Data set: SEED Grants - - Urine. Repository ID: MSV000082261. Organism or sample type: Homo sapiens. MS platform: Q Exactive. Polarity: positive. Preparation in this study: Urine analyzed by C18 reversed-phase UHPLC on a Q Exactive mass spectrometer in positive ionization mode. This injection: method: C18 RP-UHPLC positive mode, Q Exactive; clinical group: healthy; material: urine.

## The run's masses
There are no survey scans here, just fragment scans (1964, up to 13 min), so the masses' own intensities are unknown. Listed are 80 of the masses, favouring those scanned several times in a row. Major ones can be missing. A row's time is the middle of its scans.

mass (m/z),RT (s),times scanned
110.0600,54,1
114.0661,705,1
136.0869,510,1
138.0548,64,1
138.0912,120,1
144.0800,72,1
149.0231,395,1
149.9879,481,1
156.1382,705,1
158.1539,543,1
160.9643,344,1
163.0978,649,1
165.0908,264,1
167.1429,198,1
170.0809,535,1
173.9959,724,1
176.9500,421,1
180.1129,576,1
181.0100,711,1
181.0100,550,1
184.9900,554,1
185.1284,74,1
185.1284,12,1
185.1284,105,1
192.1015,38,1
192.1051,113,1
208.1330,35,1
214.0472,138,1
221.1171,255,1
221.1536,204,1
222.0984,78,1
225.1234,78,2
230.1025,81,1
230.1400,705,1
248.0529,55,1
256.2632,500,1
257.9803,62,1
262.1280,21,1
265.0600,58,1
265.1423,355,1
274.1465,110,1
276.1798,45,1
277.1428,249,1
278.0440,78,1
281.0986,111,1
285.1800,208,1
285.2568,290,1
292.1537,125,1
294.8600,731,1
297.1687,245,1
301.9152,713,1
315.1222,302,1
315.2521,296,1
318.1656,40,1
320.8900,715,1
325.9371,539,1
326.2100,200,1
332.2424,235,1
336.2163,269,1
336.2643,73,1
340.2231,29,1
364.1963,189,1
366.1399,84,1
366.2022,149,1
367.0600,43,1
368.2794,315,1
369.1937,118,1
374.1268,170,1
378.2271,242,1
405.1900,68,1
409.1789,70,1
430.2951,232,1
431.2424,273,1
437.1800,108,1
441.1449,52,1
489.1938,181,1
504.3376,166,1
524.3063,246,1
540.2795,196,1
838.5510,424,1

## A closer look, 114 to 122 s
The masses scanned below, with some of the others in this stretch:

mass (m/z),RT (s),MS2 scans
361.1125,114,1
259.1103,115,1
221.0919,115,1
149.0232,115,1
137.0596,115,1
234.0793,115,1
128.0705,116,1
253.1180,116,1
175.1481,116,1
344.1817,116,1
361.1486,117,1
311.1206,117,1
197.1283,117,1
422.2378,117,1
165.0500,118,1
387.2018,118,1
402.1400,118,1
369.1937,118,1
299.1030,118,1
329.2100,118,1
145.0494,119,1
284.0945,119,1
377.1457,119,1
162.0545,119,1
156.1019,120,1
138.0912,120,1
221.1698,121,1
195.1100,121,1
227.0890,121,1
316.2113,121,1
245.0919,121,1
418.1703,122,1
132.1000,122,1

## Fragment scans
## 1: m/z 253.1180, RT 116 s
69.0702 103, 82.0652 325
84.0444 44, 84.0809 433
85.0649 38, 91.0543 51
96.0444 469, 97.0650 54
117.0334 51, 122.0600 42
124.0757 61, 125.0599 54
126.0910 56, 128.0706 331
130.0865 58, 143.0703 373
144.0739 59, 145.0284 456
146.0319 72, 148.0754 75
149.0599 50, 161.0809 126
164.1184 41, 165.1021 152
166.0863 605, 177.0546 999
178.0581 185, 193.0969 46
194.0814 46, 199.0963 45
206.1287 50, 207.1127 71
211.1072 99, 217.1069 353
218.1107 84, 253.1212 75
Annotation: The ion is C12H17N2O4+.
Annotated peaks:
  69.0702: C5H9+ loss of C7H8N2O4
  82.0652: C5H8N+ loss of C7H9NO4
  84.0444: C4H6NO+ loss of C8H11NO3
  84.0809: C5H10N+ loss of C7H7NO4
  91.0543: C7H7+ loss of C5H10N2O4
  96.0444: C5H6NO+ loss of C7H11NO3
  97.0650: C6H9O+ loss of C6H8N2O3
  117.0334: C8H5O+ loss of C4H12N2O3
  122.0600: C7H8NO+ loss of C5H9NO3
  124.0757: C7H10NO+ loss of C5H7NO3
  125.0599: C7H9O2+ loss of C5H8N2O2
  126.0910: C7H12NO+ loss of C5H5NO3
  128.0706: C6H10NO2+ loss of C6H7NO2
  130.0865: C6H12NO2+ loss of C6H5NO2
  143.0703: C7H11O3+ loss of C5H6N2O
  145.0284: C9H5O2+
  148.0754: C9H10NO+ loss of C3H7NO3
  149.0599: C9H9O2+ loss of C3H8N2O2
  161.0809: C7H13O4+ loss of C5H4N2
  165.1021: C9H13N2O+ loss of C3H4O3
  166.0863: C9H12NO2+ loss of C3H5NO2
  177.0546: C10H9O3+ loss of C2H8N2O
  193.0969: C10H13N2O2+ loss of C2H4O2
  194.0814: C10H12NO3+ loss of C2H5NO
  199.0963: C10H15O4+ loss of C2H2N2
  207.1127: C11H15N2O2+ loss of CH2O2
  211.1072: C10H15N2O3+ loss of C2H2O
  253.1212: precursor

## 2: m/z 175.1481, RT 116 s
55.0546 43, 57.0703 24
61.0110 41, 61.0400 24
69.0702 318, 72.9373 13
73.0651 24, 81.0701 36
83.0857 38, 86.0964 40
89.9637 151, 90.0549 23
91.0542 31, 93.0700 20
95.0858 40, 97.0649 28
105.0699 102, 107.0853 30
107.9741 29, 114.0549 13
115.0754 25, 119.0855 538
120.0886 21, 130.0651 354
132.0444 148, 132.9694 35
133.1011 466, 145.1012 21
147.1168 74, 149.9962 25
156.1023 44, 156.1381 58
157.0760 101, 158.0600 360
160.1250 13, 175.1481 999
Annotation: The ion is C13H19+.
Annotated peaks:
  55.0546: C4H7+ loss of C9H12
  57.0703: C4H9+ loss of C9H10
  69.0702: C5H9+ loss of C8H10
  81.0701: C6H9+ loss of C7H10
  83.0857: C6H11+ loss of C7H8
  91.0542: C7H7+ loss of C6H12
  95.0858: C7H11+ loss of C6H8
  105.0699: C8H9+ loss of C5H10
  107.0853: C8H11+ loss of C5H8
  119.0855: C9H11+ loss of C4H8
  133.1011: C10H13+ loss of C3H6
  147.1168: C11H15+ loss of C2H4
  175.1481: precursor

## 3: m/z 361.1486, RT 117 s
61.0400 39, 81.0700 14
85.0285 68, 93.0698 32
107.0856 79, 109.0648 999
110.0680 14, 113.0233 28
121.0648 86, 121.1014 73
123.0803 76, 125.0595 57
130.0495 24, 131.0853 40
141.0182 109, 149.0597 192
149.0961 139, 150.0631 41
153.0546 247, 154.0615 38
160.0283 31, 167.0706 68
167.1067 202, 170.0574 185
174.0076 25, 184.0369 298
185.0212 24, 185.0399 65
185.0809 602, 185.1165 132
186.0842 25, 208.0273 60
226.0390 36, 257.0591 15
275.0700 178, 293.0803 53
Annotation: Ion C16H25O9+, likely [M+H]+ of C16H24O9; structure open. This scan alone may not settle the call.
Annotated peaks:
  85.0285: C4H5O2+
  107.0856: C8H11+
  109.0648: C7H9O+
  121.0648: C8H9O+
  121.1014: C9H13+
  123.0803: C8H11O+
  125.0595: C7H9O2+
  141.0182: C6H5O4+
  149.0597: C9H9O2+
  149.0961: C10H13O+
  153.0546: C8H9O3+
  167.0706: C9H11O3+ loss of C7H14O6
  167.1067: C10H15O2+ loss of C6H10O7
  170.0574: C8H10O4+•
  184.0369: C8H8O5+•
  185.0809: C9H13O4+ loss of C7H12O5
  185.1165: C10H17O3+ loss of C6H8O6

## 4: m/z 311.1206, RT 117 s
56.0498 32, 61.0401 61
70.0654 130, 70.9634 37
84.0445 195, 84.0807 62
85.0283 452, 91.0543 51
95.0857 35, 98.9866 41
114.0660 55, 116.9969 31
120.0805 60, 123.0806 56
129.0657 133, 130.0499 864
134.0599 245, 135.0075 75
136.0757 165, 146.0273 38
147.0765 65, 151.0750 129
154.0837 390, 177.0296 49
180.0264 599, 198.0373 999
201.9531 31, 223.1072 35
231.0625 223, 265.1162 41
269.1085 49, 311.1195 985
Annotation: Ion C12H20N2NaO6+, likely [M+Na]+ of C12H20N2O6; structure open.
Annotated peaks:
  70.0654: C4H8N+
  84.0445: C4H6NO+
  84.0807: C5H10N+
  85.0283: C4H5O2+
  91.0543: C7H7+
  120.0805: C8H10N+ loss of C4H10NNaO6
  123.0806: C8H11O+ loss of C4H9N2NaO5
  129.0657: C5H9N2O2+ loss of C7H11NaO4
  130.0499: C5H8NO3+ loss of C7H12NNaO3
  134.0599: C8H8NO+
  136.0757: C8H10NO+ loss of C4H10NNaO5
  147.0765: C5H11N2O3+ loss of C7H9NaO3
  151.0750: C9H11O2+ loss of C3H9N2NaO4
  154.0837: C6H13NNaO2+ loss of C6H7NO4
  180.0264: C6H7NNaO4+ loss of C6H13NO2
  198.0373: C6H9NNaO5+ loss of C6H11NO
  265.1162: C11H18N2NaO4+ loss of CH2O2
  311.1195: precursor

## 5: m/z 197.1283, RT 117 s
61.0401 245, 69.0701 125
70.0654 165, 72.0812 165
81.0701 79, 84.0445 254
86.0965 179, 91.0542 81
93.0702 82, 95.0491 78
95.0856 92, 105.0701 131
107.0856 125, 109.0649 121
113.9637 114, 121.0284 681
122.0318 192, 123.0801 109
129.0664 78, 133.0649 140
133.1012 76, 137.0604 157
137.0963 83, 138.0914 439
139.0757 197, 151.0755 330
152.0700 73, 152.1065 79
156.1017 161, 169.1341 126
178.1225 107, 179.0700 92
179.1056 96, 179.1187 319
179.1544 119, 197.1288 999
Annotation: Best ion formula, uncertain: C10H17N2O2+. This scan alone may not settle the call.
Annotated peaks:
  69.0701: C5H9+ loss of C5H8N2O2
  70.0654: C4H8N+ loss of C6H9NO2
  72.0812: C4H10N+ loss of C6H7NO2
  81.0701: C6H9+ loss of C4H8N2O2
  84.0445: C4H6NO+ loss of C6H11NO
  86.0965: C5H12N+ loss of C5H5NO2
  91.0542: C7H7+ loss of C3H10N2O2
  93.0702: C7H9+ loss of C3H8N2O2
  95.0491: C6H7O+ loss of C4H10N2O
  95.0856: C7H11+ loss of C3H6N2O2
  105.0701: C8H9+ loss of C2H8N2O2
  107.0856: C8H11+ loss of C2H6N2O2
  109.0649: C7H9O+ loss of C3H8N2O
  123.0801: C8H11O+ loss of C2H6N2O
  129.0664: C5H9N2O2+ loss of C5H8
  133.0649: C9H9O+
  137.0604: C8H9O2+ loss of C2H8N2
  137.0963: C9H13O+ loss of CH4N2O
  138.0914: C8H12NO+ loss of C2H5NO
  139.0757: C8H11O2+ loss of C2H6N2
  151.0755: C9H11O2+ loss of CH6N2
  152.0700: C8H10NO2+ loss of C2H7N
  152.1065: C9H14NO+ loss of CH3NO
  156.1017: C8H14NO2+ loss of C2H3N
  169.1341: C9H17N2O+ loss of CO
  179.1187: C10H15N2O+ loss of H2O
  197.1288: precursor

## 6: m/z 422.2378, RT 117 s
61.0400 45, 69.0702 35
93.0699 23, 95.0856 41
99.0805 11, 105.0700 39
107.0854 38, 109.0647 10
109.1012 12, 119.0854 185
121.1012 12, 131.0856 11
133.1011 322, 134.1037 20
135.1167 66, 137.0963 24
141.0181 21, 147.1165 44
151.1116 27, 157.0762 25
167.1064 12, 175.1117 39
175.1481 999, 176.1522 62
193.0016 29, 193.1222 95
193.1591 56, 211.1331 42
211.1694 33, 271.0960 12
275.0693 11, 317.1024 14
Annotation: Ion C19H36NO9+, likely [M+NH4]+ of C19H32O9; structure open.
Annotated peaks:
  95.0856: C7H11+
  119.0854: C9H11+
  133.1011: C10H13+
  135.1167: C10H15+
  147.1165: C11H15+
  175.1481: C13H19+
  193.1222: C12H17O2+
  193.1591: C13H21O+
  211.1331: C12H19O3+

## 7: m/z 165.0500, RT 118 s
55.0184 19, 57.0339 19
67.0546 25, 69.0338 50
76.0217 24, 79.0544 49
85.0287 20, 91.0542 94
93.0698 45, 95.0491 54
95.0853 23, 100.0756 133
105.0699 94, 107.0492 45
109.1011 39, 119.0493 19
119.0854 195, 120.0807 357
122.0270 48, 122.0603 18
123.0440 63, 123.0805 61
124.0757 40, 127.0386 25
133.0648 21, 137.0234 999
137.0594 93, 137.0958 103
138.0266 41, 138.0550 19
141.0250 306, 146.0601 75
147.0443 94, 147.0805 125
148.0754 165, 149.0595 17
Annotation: Small ions: 105.0699 C8H9+, 91.0542 C7H7+. No formula scored well. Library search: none.

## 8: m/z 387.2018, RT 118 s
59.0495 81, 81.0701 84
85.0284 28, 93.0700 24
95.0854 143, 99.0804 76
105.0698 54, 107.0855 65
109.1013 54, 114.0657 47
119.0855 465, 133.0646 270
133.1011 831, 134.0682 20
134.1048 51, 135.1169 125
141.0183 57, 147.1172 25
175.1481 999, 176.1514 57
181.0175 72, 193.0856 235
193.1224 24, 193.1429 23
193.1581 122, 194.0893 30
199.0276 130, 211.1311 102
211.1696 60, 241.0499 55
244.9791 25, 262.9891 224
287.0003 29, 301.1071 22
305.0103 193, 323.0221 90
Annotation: Ion C19H31O8+, likely [M+H]+ of C19H30O8; structure open.
Annotated peaks:
  59.0495: C3H7O+
  81.0701: C6H9+
  95.0854: C7H11+
  99.0804: C6H11O+
  105.0698: C8H9+
  107.0855: C8H11+
  109.1013: C8H13+
  119.0855: C9H11+
  133.0646: C9H9O+
  133.1011: C10H13+
  135.1169: C10H15+
  141.0183: C6H5O4+
  175.1481: C13H19+
  193.0856: C11H13O3+ loss of C8H18O5
  193.1581: C13H21O+ loss of C6H10O7
  211.1696: C13H23O2+ loss of C6H8O6

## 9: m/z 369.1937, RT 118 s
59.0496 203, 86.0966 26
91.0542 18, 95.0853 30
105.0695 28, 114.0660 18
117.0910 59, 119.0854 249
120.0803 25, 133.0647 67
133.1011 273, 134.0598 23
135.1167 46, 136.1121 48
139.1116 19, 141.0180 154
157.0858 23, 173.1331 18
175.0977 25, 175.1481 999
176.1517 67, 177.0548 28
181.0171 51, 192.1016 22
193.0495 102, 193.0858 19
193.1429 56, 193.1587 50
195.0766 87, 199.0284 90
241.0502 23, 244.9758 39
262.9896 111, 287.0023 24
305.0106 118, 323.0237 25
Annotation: Small ions: 133.1011 C10H13+, 119.0854 C9H11+, 117.0910 C6H13O2+, 59.0496 C3H7O+. No formula scored well. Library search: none.

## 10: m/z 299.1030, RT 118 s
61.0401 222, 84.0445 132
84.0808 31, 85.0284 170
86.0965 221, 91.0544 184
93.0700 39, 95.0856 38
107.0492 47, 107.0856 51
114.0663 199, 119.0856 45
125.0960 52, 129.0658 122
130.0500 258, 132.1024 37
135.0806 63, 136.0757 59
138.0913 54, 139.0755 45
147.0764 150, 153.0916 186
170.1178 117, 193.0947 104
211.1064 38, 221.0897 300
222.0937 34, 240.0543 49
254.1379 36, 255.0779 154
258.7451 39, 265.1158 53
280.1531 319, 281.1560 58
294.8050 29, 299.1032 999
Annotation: Precursor loses H2S to 265.1158. Small ions: 153.0916 C9H13O2+, 147.0764 C5H11N2O3+, 136.0757 C8H10NO+, 135.0806 C9H11O+, 132.1024 C6H14NO2+, 130.0500 C5H8NO3+, 129.0658 C5H9N2O2+, 125.0960 C8H13O+, 119.0856 C9H11+, 114.0663 C4H8N3O+, 107.0856 C8H11+, 107.0492 C7H7O+, 95.0856 C7H11+, 93.0700 C7H9+, 91.0544 C7H7+, 86.0965 C5H12N+, 85.0284 C4H5O2+, 84.0808 C5H10N+, 84.0445 C4H6NO+. Commonly read as 136.0757 (tyrosine immonium), 91.0544 (benzyl or tropylium), 86.0965 (leucine or isoleucine immonium), though other structures fit. No formula scored well. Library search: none.

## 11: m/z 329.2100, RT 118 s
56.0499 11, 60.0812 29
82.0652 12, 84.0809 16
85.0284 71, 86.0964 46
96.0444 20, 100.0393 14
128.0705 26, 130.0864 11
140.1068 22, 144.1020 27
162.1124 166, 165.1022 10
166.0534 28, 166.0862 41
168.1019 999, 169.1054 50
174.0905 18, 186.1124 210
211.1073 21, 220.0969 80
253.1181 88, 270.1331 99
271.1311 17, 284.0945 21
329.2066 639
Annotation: Small ions: 85.0284 C4H5O2+. No formula scored well. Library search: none.

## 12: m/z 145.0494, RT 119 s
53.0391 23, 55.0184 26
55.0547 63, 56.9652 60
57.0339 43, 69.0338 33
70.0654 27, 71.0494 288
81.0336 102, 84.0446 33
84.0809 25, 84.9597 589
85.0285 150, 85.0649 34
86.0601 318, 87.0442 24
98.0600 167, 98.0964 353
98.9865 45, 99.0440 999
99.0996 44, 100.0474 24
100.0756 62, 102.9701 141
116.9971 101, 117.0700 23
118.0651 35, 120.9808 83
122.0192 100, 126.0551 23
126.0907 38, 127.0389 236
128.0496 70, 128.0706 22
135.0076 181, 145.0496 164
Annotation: The ion is C6H9O4+.

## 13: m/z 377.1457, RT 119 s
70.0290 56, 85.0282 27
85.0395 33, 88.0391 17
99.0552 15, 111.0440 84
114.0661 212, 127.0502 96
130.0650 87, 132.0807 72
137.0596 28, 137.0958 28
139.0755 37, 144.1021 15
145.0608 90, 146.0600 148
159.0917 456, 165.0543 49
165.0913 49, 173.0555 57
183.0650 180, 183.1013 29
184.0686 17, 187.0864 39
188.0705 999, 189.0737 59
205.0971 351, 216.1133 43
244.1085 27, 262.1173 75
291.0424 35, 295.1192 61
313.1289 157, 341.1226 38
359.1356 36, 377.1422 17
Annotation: Likely NC(CC(=O)O)C(=O)NCC(=O)NC(Cc1c[nH]c2ccccc12)C(=O)O or a close isomer (C17H20N4O6, [M+H]+).
Annotated peaks:
  70.0290: C3H4NO+
  111.0440: C6H7O2+
  114.0661: C4H8N3O+
  127.0502: C5H7N2O2+
  130.0650: C9H8N+
  132.0807: C9H10N+
  145.0608: C5H9N2O3+
  146.0600: C9H8NO+
  159.0917: C10H11N2+
  165.0543: C9H9O3+
  165.0913: C10H13O2+
  173.0555: C6H9N2O4+
  183.0650: C9H11O4+ loss of C8H10N4O2
  188.0705: C11H10NO2+ loss of C6H11N3O4
  205.0971: C11H13N2O2+ loss of C6H8N2O4
  216.1133: C12H14N3O+ loss of C5H7NO5
  262.1173: C13H16N3O3+ loss of C4H5NO3
  295.1192: C16H15N4O2+
  313.1289: C16H17N4O3+ loss of CH2O2 + H2O
  377.1422: precursor

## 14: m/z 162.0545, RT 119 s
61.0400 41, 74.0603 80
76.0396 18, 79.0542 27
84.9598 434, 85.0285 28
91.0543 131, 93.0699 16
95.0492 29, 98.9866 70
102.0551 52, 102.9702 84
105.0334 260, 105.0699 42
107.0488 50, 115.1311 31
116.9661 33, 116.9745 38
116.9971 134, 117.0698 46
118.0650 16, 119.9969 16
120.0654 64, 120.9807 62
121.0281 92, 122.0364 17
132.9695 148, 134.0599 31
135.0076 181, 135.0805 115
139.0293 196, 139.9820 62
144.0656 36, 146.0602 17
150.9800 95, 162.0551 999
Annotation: Best ion formula, uncertain: C9H8NO2+.

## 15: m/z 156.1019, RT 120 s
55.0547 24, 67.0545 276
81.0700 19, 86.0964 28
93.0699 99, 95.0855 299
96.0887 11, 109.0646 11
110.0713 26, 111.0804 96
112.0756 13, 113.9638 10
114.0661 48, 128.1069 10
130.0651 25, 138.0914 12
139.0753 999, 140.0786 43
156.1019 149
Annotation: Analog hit: a known compound | CC1CCC(CN)(CC(=O)O)C1 | [M+H-H2O]+ | delta +1.9793 | +O -CH2. Ion formula C8H14NO2+. Treat the relationship as a lead only.
Annotated peaks:
  67.0545: C5H7+ loss of C3H7NO2
  81.0700: C6H9+ loss of C2H5NO2
  93.0699: C7H9+ loss of CH5NO2
  95.0855: C7H11+ loss of CH3NO2
  111.0804: C7H11O+ loss of CH3NO
  138.0914: C8H12NO+ loss of H2O
  139.0753: C8H11O2+ loss of NH3
  156.1019: precursor

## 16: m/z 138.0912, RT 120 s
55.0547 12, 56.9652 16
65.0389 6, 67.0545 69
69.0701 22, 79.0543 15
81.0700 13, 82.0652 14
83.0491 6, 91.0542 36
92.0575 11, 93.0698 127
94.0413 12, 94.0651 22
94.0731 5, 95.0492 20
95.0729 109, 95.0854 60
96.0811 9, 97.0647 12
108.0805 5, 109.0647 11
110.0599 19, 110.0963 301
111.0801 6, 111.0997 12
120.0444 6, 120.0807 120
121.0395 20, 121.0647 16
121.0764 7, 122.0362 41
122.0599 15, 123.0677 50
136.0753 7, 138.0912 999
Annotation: The ion is C8H12NO+.
Annotated peaks:
  67.0545: C5H7+ loss of C3H5NO
  69.0701: C5H9+ loss of C3H3NO
  79.0543: C6H7+ loss of C2H5NO
  81.0700: C6H9+ loss of C2H3NO
  82.0652: C5H8N+ loss of C3H4O
  91.0542: C7H7+ loss of CH5NO
  93.0698: C7H9+ loss of CH3NO
  94.0651: C6H8N+ loss of C2H4O
  95.0492: C6H7O+ loss of C2H5N
  95.0854: C7H11+ loss of HNCO
  110.0599: C6H8NO+ loss of C2H4
  110.0963: C7H12N+ loss of CO
  120.0807: C8H10N+ loss of H2O
  121.0647: C8H9O+ loss of NH3
  122.0599: C7H8NO+ loss of CH4
  123.0677: C7H9NO+•
  138.0912: precursor

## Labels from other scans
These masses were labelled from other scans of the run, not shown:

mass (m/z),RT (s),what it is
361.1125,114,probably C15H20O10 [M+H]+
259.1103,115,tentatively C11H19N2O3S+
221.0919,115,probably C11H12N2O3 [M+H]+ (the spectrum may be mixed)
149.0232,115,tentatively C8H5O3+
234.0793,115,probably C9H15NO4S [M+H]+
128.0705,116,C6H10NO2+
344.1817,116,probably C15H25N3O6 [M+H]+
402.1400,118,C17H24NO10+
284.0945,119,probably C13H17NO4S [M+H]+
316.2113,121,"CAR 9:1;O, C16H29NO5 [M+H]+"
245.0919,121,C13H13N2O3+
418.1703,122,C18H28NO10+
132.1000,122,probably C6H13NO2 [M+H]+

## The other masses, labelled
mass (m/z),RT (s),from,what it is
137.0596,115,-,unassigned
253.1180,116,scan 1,C12H17N2O4+
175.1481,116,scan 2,C13H19+
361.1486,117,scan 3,probably C16H24O9 [M+H]+
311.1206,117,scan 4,probably C12H20N2O6 [M+Na]+
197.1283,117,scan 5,tentatively C10H17N2O2+
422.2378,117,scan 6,probably C19H32O9 [M+NH4]+
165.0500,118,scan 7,unassigned
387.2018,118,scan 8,probably C19H30O8 [M+H]+
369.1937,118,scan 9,unassigned
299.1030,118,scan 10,unassigned
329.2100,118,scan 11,unassigned
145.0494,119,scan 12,probably C6H9O4+
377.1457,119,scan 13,"likely NC(CC(=O)O)C(=O)NCC(=O)NC(Cc1c[nH]c2ccccc12)C(=O)O or an isomer, C17H20N4O6 [M+H]+"
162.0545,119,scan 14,tentatively C9H8NO2+
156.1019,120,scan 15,C8H14NO2+
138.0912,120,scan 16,C8H12NO+
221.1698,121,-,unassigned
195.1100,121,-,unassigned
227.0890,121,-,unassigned